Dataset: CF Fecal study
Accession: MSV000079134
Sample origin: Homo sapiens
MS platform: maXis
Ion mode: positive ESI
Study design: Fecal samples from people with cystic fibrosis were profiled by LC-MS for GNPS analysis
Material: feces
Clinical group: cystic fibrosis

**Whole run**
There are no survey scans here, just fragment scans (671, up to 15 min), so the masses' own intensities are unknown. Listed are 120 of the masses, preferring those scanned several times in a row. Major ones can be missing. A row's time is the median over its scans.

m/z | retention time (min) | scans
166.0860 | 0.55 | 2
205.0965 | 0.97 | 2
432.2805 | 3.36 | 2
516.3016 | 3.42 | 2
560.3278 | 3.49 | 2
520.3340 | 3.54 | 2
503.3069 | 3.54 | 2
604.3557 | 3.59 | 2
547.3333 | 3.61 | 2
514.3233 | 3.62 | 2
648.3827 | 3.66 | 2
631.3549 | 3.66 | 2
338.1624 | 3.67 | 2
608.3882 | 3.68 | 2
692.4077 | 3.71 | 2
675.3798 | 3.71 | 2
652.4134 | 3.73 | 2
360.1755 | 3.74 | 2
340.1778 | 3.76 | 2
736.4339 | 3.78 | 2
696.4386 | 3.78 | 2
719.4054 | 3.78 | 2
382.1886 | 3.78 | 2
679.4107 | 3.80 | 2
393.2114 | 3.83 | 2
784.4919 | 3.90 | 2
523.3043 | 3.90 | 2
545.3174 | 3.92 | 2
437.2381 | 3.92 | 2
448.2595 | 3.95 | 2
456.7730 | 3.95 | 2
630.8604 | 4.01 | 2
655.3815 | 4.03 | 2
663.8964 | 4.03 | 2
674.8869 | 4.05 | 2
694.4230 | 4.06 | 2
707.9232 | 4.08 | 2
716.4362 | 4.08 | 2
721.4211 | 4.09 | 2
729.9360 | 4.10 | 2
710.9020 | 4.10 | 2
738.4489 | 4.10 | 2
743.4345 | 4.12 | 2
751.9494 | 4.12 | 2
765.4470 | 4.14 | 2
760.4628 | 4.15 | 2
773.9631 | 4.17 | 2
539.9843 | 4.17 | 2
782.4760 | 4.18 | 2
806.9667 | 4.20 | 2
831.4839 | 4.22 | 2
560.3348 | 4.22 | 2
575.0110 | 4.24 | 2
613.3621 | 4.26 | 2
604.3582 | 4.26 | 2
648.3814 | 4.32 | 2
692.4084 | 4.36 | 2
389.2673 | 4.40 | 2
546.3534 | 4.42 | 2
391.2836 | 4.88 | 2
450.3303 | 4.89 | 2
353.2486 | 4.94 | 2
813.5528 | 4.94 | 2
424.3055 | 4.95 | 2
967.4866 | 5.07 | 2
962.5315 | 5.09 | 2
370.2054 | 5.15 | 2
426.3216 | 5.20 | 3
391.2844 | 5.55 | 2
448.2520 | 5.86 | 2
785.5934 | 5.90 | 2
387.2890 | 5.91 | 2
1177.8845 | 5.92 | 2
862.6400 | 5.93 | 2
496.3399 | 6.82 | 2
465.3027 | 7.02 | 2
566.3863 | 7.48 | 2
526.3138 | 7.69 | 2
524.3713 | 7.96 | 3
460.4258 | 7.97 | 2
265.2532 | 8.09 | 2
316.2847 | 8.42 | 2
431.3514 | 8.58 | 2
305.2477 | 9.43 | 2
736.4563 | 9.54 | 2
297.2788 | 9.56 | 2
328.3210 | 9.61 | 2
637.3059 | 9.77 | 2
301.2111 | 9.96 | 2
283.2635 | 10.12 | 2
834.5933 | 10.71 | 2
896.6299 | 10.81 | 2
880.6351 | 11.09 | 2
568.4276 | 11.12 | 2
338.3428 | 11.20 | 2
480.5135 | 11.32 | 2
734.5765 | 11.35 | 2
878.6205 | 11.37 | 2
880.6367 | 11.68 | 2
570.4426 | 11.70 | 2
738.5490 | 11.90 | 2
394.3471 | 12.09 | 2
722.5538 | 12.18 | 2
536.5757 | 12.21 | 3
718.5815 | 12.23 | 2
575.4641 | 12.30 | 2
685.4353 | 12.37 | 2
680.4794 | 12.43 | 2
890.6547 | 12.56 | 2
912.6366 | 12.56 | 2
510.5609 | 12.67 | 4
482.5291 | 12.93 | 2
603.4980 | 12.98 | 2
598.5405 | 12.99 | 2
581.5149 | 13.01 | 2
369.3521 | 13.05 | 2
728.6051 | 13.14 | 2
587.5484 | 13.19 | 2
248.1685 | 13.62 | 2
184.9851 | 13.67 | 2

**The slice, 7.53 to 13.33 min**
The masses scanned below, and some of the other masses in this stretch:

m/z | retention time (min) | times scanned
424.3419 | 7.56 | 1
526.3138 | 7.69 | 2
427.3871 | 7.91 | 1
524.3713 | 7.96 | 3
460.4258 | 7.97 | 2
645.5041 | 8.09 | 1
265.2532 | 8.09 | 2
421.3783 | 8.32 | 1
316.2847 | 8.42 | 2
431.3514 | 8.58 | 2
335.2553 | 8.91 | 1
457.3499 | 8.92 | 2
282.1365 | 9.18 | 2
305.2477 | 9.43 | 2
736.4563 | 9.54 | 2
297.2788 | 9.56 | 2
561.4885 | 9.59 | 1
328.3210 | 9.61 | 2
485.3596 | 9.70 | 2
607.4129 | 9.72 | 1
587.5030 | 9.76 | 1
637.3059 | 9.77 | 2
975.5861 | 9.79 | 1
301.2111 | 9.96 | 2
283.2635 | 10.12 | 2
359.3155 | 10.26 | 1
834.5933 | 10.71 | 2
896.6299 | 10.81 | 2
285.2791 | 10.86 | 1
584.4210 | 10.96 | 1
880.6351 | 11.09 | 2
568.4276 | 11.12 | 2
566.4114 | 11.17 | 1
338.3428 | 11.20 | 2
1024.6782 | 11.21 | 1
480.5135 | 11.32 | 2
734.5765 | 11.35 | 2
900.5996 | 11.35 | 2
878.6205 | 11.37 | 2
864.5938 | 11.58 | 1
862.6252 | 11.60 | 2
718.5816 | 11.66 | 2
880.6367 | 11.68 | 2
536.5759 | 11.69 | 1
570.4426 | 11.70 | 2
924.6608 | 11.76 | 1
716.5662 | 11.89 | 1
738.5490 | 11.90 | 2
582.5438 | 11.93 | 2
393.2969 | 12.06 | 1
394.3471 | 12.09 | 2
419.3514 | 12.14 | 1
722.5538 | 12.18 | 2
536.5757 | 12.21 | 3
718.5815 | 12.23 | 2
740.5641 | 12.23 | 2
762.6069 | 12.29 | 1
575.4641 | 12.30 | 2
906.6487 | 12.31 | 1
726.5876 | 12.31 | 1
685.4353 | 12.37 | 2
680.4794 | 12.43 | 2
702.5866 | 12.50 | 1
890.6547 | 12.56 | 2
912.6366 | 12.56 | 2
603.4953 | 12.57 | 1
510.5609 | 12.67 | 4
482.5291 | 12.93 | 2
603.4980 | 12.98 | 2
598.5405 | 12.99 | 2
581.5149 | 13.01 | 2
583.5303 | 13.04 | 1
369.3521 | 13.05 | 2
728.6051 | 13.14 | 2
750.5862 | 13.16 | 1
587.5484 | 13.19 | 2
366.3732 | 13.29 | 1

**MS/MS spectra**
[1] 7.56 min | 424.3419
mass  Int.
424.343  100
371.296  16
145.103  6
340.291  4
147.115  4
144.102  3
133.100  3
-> Tentative composition C25H46NO4+.

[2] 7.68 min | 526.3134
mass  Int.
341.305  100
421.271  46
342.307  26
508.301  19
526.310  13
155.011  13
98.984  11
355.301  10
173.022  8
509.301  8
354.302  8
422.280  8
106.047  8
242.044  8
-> Likely the lipid LPS 18:0 (C24H48NO9P, [M+H]+).
Annotated peaks: 98.984 H4O4P+ | 341.305 C21H41O3+ (loss of C3H8NO6P) | 421.271 C21H42O6P+ (loss of C3H7NO3) | 508.301 C24H47NO8P+ (loss of H2O) | 526.310 C24H49NO9P+ (precursor)

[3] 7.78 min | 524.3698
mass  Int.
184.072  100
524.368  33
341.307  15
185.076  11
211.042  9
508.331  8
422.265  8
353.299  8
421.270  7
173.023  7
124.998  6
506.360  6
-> Ion formula C26H55NO7P+; adduct and structure open.
Annotated peaks: 184.072 C5H15NO4P+ | 341.307 C24H39N+• | 421.270 C21H42O6P+ (loss of C5H13NO) | 422.265 C20H41NO6P+ (loss of C6H14O) | 506.360 C26H53NO6P+ (loss of H2O) | 524.368 C26H55NO7P+ (precursor)

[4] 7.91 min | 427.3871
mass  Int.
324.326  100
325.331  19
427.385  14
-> [M+H]+ of C25H50N2O3; a weak lead is carboxymethyl-dimethyl-[3-(octadecanoylamino)propyl]azanium, CCCCCCCCCCCCCCCCCC(=O)NCCC[N+](C)(C)CC(=O)[O-] or something close to it.
Annotated peaks: 324.326 C21H42NO+ (loss of C4H9NO2) | 427.385 C25H51N2O3+ (precursor)

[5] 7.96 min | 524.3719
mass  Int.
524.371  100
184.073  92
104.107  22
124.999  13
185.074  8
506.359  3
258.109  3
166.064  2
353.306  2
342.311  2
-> LPC 18:0, C26H54NO7P, [M+H]+; lysophosphatidylcholine by its class-specific fragments. The spectrum gives chain length, not branching or attachment site.
Annotated peaks: 104.107 C5H14NO+ | 124.999 C2H6O4P+ | 184.073 C5H15NO4P+ | 524.371 C26H55NO7P+ (precursor)

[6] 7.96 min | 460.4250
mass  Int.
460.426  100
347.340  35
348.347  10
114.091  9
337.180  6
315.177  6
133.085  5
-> Tentative composition C29H54N3O+. A better scan would help confirm this.
Annotated peaks: 114.091 C6H12NO+ | 347.340 C23H43N2+ (loss of C6H11NO) | 460.426 C29H54N3O+ (precursor)

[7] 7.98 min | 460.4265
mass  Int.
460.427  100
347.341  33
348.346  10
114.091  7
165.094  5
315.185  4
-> Tentative composition C29H54N3O+.
Annotated peaks: 114.091 C6H12NO+ | 347.341 C23H43N2+ (loss of C6H11NO) | 460.427 C29H54N3O+ (precursor)

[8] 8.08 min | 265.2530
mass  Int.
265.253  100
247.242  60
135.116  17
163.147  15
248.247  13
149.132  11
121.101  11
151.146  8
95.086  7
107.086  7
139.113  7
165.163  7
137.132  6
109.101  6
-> Ion C18H33O+, likely [M+H]+ of C18H32O; structure open.
Annotated peaks: 95.086 C7H11+ (loss of C11H22O) | 107.086 C8H11+ (loss of C10H22O) | 109.101 C8H13+ (loss of C10H20O) | 121.101 C9H13+ (loss of C9H20O) | 135.116 C10H15+ (loss of C8H18O) | 137.132 C10H17+ (loss of C8H16O) | 149.132 C11H17+ (loss of C7H16O) | 163.147 C12H19+ (loss of C6H14O) | 165.163 C12H21+ (loss of C6H12O) | 247.242 C18H31+ (loss of H2O) | 265.253 C18H33O+ (precursor)

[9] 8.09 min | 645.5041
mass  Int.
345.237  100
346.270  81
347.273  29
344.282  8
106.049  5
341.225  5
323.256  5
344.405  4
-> Low-mass fragments fit 106.049 C3H8NO3+. Candidate ion formulas, none certain: C35H69N2O8+ 0.27. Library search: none.

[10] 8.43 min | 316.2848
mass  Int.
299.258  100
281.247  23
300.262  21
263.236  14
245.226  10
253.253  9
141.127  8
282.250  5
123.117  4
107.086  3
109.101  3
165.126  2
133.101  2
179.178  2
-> Ion formula C18H38NO3+; adduct and structure open.
Annotated peaks: 141.127 C9H17O+ (loss of C9H21NO2) | 245.226 C18H29+ | 253.253 C17H33O+ (loss of CH5NO2) | 263.236 C18H31O+ (loss of 2 H2O + NH3) | 281.247 C18H33O2+ (loss of H2O + NH3) | 299.258 C18H35O3+ (loss of NH3)

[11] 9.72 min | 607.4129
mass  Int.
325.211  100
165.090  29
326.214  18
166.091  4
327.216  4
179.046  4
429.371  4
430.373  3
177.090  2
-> Candidate ion formulas, none certain: C35H60O6P+ 0.53. The first would be C35H59O6P as [M+H]+. Under C35H60O6P+: assigned ions: 325.211 C15H34O5P+, 165.090 C10H13O2+. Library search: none.

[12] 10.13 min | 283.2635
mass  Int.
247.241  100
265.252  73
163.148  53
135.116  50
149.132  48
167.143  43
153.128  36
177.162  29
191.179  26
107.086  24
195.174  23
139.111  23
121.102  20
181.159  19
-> Ion formula C18H35O2+; adduct and structure open.
Annotated peaks: 107.086 C8H11+ | 121.102 C9H13+ | 135.116 C10H15+ | 139.111 C9H15O+ (loss of C9H20O) | 149.132 C11H17+ | 153.128 C10H17O+ (loss of C8H18O) | 167.143 C11H19O+ (loss of C7H16O) | 181.159 C12H21O+ (loss of C6H14O) | 195.174 C13H23O+ (loss of C5H12O) | 247.241 C18H31+ (loss of 2 H2O) | 265.252 C18H33O+ (loss of H2O)

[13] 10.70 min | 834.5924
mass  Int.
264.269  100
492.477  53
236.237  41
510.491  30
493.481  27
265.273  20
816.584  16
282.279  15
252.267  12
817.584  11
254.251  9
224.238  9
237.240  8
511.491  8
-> Ion C44H84NO13+, likely [M+H]+ of C44H83NO13; structure open.
Annotated peaks: 224.238 C15H30N+ | 236.237 C16H30N+ | 252.267 C17H34N+ | 264.269 C18H34N+ | 282.279 C18H36NO+ | 492.477 C32H62NO2+ | 816.584 C44H82NO12+ (loss of H2O) | 817.584 C44H83NO12+•

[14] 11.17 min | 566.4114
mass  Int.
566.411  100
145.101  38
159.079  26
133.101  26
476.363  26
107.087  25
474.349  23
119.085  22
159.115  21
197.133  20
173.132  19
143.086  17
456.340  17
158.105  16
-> Low-mass fragments fit 173.132 C13H17+, 145.101 C11H13+, 143.086 C11H11+, 133.101 C10H13+, 119.085 C9H11+. No confident formula. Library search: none.

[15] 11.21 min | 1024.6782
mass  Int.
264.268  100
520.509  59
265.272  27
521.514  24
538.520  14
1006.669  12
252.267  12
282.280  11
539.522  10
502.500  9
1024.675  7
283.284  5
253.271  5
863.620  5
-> [M+H]+ of C52H97NO18; a weak lead is iGb3Cer d18:1/16:0, CCCCCCCCCCCCCC=CC(O)C(COC1OC(CO)C(OC2OC(CO)C(O)C(OC3OC(CO)C(O)C(O)C3O)C2O)C(O)C1O)NC(=O)CCCCCCCCCCCCCCC or something close to it.

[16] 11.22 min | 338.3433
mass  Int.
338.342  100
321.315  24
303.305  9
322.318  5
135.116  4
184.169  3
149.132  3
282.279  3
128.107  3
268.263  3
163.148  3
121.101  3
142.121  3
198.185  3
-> Ion C22H44NO+, likely [M+H]+ of C22H43NO; structure open.
Annotated peaks: 121.101 C9H13+ | 128.107 C7H14NO+ | 135.116 C10H15+ | 142.121 C8H16NO+ (loss of C14H28) | 149.132 C11H17+ | 163.148 C12H19+ | 184.169 C11H22NO+ (loss of C11H22) | 198.185 C12H24NO+ (loss of C10H20) | 268.263 C17H34NO+ (loss of C5H10) | 282.279 C18H36NO+ (loss of C4H8) | 303.305 C22H39+ (loss of H2O + NH3) | 321.315 C22H41O+ (loss of NH3) | 338.342 C22H44NO+ (precursor)

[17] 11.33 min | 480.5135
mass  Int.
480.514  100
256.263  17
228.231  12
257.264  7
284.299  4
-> Ion C32H66NO+, likely [M+H]+ of C32H65NO; structure open.
Structure candidates for C32H65NO [M+H]+, most likely first: N-octadecyltetradecanamide, CCCCCCCCCCCCCCCCCCNC(=O)CCCCCCCCCCCCC (0.46) | N-hexadecylhexadecanamide, CCCCCCCCCCCCCCCCNC(=O)CCCCCCCCCCCCCCC (0.17) | other (0.37)
Annotated peaks: 228.231 C14H30NO+ | 256.263 C16H34NO+ | 480.514 C32H66NO+ (precursor)

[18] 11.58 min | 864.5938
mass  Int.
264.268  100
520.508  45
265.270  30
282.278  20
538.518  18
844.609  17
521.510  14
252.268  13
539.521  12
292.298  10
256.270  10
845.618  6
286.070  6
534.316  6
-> Tentative composition C45H87NO12P+.
Annotated peaks: 252.268 C17H34N+ | 264.268 C18H34N+ | 282.278 C18H36NO+ | 286.070 C15H12NO5+ | 292.298 C20H38N+ | 520.508 C34H66NO2+ | 534.316 C26H49NO8P+ | 538.518 C34H68NO3+

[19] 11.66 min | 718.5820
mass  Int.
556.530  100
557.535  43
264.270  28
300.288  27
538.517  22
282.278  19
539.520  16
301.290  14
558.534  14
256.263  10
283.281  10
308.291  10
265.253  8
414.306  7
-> [M+H]+ of HexCer 34:0;O3, C40H79NO9.
Annotated peaks: 256.263 C16H34NO+ | 265.253 C18H33O+ | 282.278 C18H36NO+ | 300.288 C18H38NO2+ | 538.517 C34H68NO3+ (loss of C6H12O6) | 539.520 C38H67O+ | 556.530 C34H70NO4+ (loss of C6H10O5)

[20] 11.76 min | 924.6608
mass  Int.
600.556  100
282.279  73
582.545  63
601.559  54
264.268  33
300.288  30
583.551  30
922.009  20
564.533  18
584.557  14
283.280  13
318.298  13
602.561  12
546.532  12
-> Ion C48H94NO15+, likely [M+H]+ of C48H93NO15; structure open.
Annotated peaks: 264.268 C18H34N+ | 282.279 C18H36NO+ | 300.288 C18H38NO2+ | 318.298 C18H40NO3+ | 564.533 C36H70NO3+ | 582.545 C36H72NO4+ | 600.556 C36H74NO5+

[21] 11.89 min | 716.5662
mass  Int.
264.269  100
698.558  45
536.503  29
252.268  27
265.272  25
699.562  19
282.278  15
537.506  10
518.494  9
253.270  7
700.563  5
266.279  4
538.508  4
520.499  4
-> [M+H]+ of C40H77NO9. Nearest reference: HexCer 34:1;O3; the fit is partial. Sum composition; the individual chains are not resolved.
Annotated peaks: 252.268 C17H34N+ | 264.269 C18H34N+ | 282.278 C18H36NO+ | 536.503 C34H66NO3+ (loss of C6H12O6) | 698.558 C40H76NO8+ (loss of H2O)

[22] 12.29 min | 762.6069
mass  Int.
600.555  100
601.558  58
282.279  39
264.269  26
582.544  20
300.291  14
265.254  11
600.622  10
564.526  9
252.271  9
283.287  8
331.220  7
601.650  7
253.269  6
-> Ion C42H84NO10+, likely [M+H]+ of C42H83NO10; structure open. Class: Sphingolipids.
Annotated peaks: 264.269 C18H34N+ | 282.279 C18H36NO+ | 582.544 C36H72NO4+ (loss of C6H12O6) | 600.555 C36H74NO5+ (loss of C6H10O5)

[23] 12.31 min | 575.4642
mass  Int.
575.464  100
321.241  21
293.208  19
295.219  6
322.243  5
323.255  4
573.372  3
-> Tentative composition C34H64NaO5+.
Annotated peaks: 293.208 C16H30NaO3+ | 323.255 C18H36NaO3+ | 575.464 C34H64NaO5+ (precursor)

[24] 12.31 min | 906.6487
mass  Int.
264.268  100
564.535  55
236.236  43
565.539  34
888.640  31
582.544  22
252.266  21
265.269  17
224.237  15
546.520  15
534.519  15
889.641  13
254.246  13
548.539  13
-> Level 3: related to Hex2Cer 34:1;O2, with +C2H4O (+44.0262 Da). So [M+H]+ of C48H91NO14. The link is tentative.
Annotated peaks: 264.268 C18H34N+ | 546.520 C36H68NO2+ | 548.539 C36H70NO2+ | 564.535 C36H70NO3+ | 582.544 C36H72NO4+ | 888.640 C48H90NO13+ (loss of H2O)

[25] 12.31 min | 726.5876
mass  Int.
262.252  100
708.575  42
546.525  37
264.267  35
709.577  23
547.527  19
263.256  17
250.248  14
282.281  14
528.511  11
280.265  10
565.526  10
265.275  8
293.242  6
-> [M+H]+ of HexCer 36:2;O2, C42H79NO8 (rule-based lipid annotation). Only the total of carbons and double bonds is known.
Annotated peaks: 262.252 C18H32N+ | 264.267 C18H34N+ | 528.511 C36H66NO+ (loss of C6H14O7) | 546.525 C36H68NO2+ (loss of C6H12O6) | 708.575 C42H78NO7+ (loss of H2O)

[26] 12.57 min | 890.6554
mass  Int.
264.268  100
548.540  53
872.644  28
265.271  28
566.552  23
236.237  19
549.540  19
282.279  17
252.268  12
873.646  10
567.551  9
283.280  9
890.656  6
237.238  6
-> Ion C48H92NO13+, likely [M+H]+ of C48H91NO13; structure open.
Annotated peaks: 236.237 C16H30N+ | 252.268 C17H34N+ | 264.268 C18H34N+ | 282.279 C18H36NO+ | 548.540 C36H70NO2+ | 566.552 C36H72NO3+ | 872.644 C48H90NO12+ (loss of H2O) | 890.656 C48H92NO13+ (precursor)

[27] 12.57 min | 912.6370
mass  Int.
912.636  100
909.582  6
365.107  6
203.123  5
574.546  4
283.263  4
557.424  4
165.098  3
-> Appears at about the same time as scan 26, and the two masses fit one molecule, C48H91NO13, as [M+H]+ there and [M+Na]+ here. The ion is then C48H91NNaO13+.
Annotated peaks: 283.263 C18H35O2+ | 365.107 C14H21O11+ | 912.636 C48H91NNaO13+ (precursor)

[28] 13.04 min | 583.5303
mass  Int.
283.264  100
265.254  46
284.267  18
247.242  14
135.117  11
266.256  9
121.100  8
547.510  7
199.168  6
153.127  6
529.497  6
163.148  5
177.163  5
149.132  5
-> Ion C36H71O5+, likely [M+H]+ of C36H70O5; structure open.
Structure candidates for C36H70O5 [M+H]+, most likely first: 12-(12-hydroxyoctadecanoyloxy)octadecanoic acid, CCCCCCC(O)CCCCCCCCCCC(=O)OC(CCCCCC)CCCCCCCCCCC(=O)O (0.13) | 12-(7-hydroxyoctadecanoyloxy)octadecanoic acid, CCCCCCCCCCCC(O)CCCCCC(=O)OC(CCCCCC)CCCCCCCCCCC(=O)O (0.06) | other (0.81)
Annotated peaks: 121.100 C9H13+ | 135.117 C10H15+ | 149.132 C11H17+ | 153.127 C10H17O+ | 163.148 C12H19+ | 177.163 C13H21+ | 199.168 C12H23O2+ | 247.242 C18H31+ | 283.264 C18H35O2+ | 529.497 C36H65O2+ (loss of 3 H2O) | 547.510 C36H67O3+ (loss of 2 H2O)

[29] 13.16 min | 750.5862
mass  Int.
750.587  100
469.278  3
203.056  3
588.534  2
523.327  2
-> Ion C42H81NNaO8+, likely [M+Na]+ of C42H81NO8; structure open.
Annotated peaks: 203.056 C8H11O6+ | 469.278 C23H42NaO8+ | 588.534 C38H70NO3+ | 750.587 C42H81NNaO8+ (precursor)

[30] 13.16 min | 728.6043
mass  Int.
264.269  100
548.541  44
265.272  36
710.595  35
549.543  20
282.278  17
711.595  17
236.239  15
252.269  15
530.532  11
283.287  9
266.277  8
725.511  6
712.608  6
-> Elutes with scan 29, and together they fit one molecule, C42H81NO8, as [M+Na]+ there and [M+H]+ here. Fragments are those of a hexosylceramide. Mass fits HexCer 18:1;O2/18:0, C42H81NO8, as [M+H]+.
Annotated peaks: 264.269 C18H34N+ | 282.278 C18H36NO+ | 548.541 C36H70NO2+ (loss of C6H12O6)

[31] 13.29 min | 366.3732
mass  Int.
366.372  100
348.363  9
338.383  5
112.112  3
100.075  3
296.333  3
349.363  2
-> Ion formula C24H48NO+; adduct and structure open.
Structure candidates for C24H47NO [M+H]+, most likely first: 2-(diethylamino)-3-tetradecylidenecyclohexan-1-ol, CCCCCCCCCCCCCC=C1CCCC(O)C1N(CC)CC (0.09) | 9-methyl-3-pentadecyl-9-azabicyclo[3.3.1]nonan-3-ol, CCCCCCCCCCCCCCCC1(O)CC2CCCC(C1)N2C (0.05) | other (0.86)
Annotated peaks: 100.075 C5H10NO+ | 112.112 C7H14N+ | 348.363 C24H46N+ (loss of H2O) | 366.372 C24H48NO+ (precursor)

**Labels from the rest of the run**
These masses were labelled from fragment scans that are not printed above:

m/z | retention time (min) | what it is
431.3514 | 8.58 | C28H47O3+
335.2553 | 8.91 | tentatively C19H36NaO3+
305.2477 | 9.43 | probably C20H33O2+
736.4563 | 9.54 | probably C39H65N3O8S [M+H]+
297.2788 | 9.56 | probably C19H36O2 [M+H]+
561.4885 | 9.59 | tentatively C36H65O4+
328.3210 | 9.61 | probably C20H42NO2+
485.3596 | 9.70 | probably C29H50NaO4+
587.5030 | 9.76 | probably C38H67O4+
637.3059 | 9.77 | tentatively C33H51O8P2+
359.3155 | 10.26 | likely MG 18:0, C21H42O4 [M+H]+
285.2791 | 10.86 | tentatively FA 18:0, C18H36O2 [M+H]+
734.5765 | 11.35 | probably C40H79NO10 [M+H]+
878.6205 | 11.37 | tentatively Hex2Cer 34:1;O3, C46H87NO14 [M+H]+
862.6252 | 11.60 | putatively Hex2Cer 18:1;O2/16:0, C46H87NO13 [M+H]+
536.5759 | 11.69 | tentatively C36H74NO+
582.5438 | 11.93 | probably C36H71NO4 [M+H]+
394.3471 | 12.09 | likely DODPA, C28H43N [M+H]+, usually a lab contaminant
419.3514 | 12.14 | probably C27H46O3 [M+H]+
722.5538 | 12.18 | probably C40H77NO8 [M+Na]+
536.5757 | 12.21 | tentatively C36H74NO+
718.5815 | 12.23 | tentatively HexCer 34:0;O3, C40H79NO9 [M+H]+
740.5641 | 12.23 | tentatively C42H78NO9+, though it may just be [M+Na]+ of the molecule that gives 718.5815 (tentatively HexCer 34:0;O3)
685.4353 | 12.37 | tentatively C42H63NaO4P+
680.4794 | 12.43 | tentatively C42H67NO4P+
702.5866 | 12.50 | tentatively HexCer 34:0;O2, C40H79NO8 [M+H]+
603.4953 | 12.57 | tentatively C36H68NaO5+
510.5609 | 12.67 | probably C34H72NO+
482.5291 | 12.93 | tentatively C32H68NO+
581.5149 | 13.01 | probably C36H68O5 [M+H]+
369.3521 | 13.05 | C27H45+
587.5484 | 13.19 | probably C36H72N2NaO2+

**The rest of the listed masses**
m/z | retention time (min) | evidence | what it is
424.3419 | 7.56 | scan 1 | tentatively C25H46NO4+
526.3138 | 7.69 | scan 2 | likely LPS 18:0, C24H48NO9P [M+H]+
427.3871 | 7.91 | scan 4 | tentatively carboxymethyl-dimethyl-[3-(octadecanoylamino)propyl]azanium or an isomer, C25H50N2O3 [M+H]+, usually a lab contaminant
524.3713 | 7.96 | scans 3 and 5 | LPC 18:0, C26H54NO7P [M+H]+
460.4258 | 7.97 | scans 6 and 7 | tentatively C29H54N3O+
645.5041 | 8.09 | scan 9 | unassigned
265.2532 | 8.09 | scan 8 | probably C18H32O [M+H]+
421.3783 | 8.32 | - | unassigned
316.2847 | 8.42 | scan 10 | C18H38NO3+
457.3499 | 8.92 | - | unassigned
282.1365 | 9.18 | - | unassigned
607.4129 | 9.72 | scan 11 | unassigned
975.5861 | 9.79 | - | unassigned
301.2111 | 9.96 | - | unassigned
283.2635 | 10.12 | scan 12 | C18H35O2+
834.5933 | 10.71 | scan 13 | probably C44H83NO13 [M+H]+
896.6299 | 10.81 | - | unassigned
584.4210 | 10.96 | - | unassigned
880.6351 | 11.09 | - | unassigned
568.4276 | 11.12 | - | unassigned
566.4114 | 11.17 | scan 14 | unassigned
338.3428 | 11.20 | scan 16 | probably C22H43NO [M+H]+
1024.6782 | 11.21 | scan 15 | tentatively iGb3Cer d18:1/16:0 or an isomer, C52H97NO18 [M+H]+
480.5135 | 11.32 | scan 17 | probably C32H65NO [M+H]+
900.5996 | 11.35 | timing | probably [M+Na]+ of the molecule that gives 878.6205 (tentatively Hex2Cer 34:1;O3)
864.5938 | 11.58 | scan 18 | tentatively C45H87NO12P+
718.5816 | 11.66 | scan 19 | HexCer 34:0;O3, C40H79NO9 [M+H]+
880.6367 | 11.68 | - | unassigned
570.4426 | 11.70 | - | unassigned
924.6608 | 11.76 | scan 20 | probably C48H93NO15 [M+H]+
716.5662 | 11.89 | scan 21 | tentatively HexCer 34:1;O3 or an isomer, C40H77NO9 [M+H]+
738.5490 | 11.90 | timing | probably [M+Na]+ of the molecule that gives 716.5662 (tentatively HexCer 34:1;O3 or an isomer)
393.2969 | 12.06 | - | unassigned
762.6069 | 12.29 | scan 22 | probably C42H83NO10 [M+H]+
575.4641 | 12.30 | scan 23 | tentatively C34H64NaO5+
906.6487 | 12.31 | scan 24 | probably C48H91NO14 [M+H]+
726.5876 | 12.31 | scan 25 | HexCer 36:2;O2, C42H79NO8 [M+H]+
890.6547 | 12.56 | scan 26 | probably C48H91NO13 [M+H]+
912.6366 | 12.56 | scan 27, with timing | probably [M+Na]+ of the molecule that gives 890.6547 (C48H91NO13)
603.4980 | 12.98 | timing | probably [M+Na]+ of the molecule that gives 581.5149 (C36H68O5)
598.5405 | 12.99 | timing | probably [M+NH4]+ of the molecule that gives 581.5149 (C36H68O5)
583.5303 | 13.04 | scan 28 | probably C36H70O5 [M+H]+
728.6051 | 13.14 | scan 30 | HexCer 18:1;O2/18:0, C42H81NO8 [M+H]+
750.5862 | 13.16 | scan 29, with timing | probably [M+Na]+ of the molecule that gives 728.6051 (HexCer 18:1;O2/18:0)
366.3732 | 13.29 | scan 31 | C24H48NO+

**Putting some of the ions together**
- At 11.37 min, 2 masses probably come from one molecule, tentatively Hex2Cer 34:1;O3 (C46H87NO14): 878.6205 [M+H]+ and 900.5996 [M+Na]+.
- At 11.89 min, 2 masses probably come from one molecule, tentatively HexCer 34:1;O3 or an isomer (C40H77NO9): 716.5662 [M+H]+ and 738.5490 [M+Na]+.
- At 12.56 min, 2 masses probably come from one molecule, C48H91NO13: 890.6547 [M+H]+ and 912.6366 [M+Na]+.
- At 13.01 min, 3 masses probably come from one molecule, C36H68O5: 581.5149 [M+H]+, 603.4980 [M+Na]+ and 598.5405 [M+NH4]+.
- At 13.14 min, 2 masses probably come from one molecule, HexCer 18:1;O2/18:0 (C42H81NO8): 728.6051 [M+H]+ and 750.5862 [M+Na]+.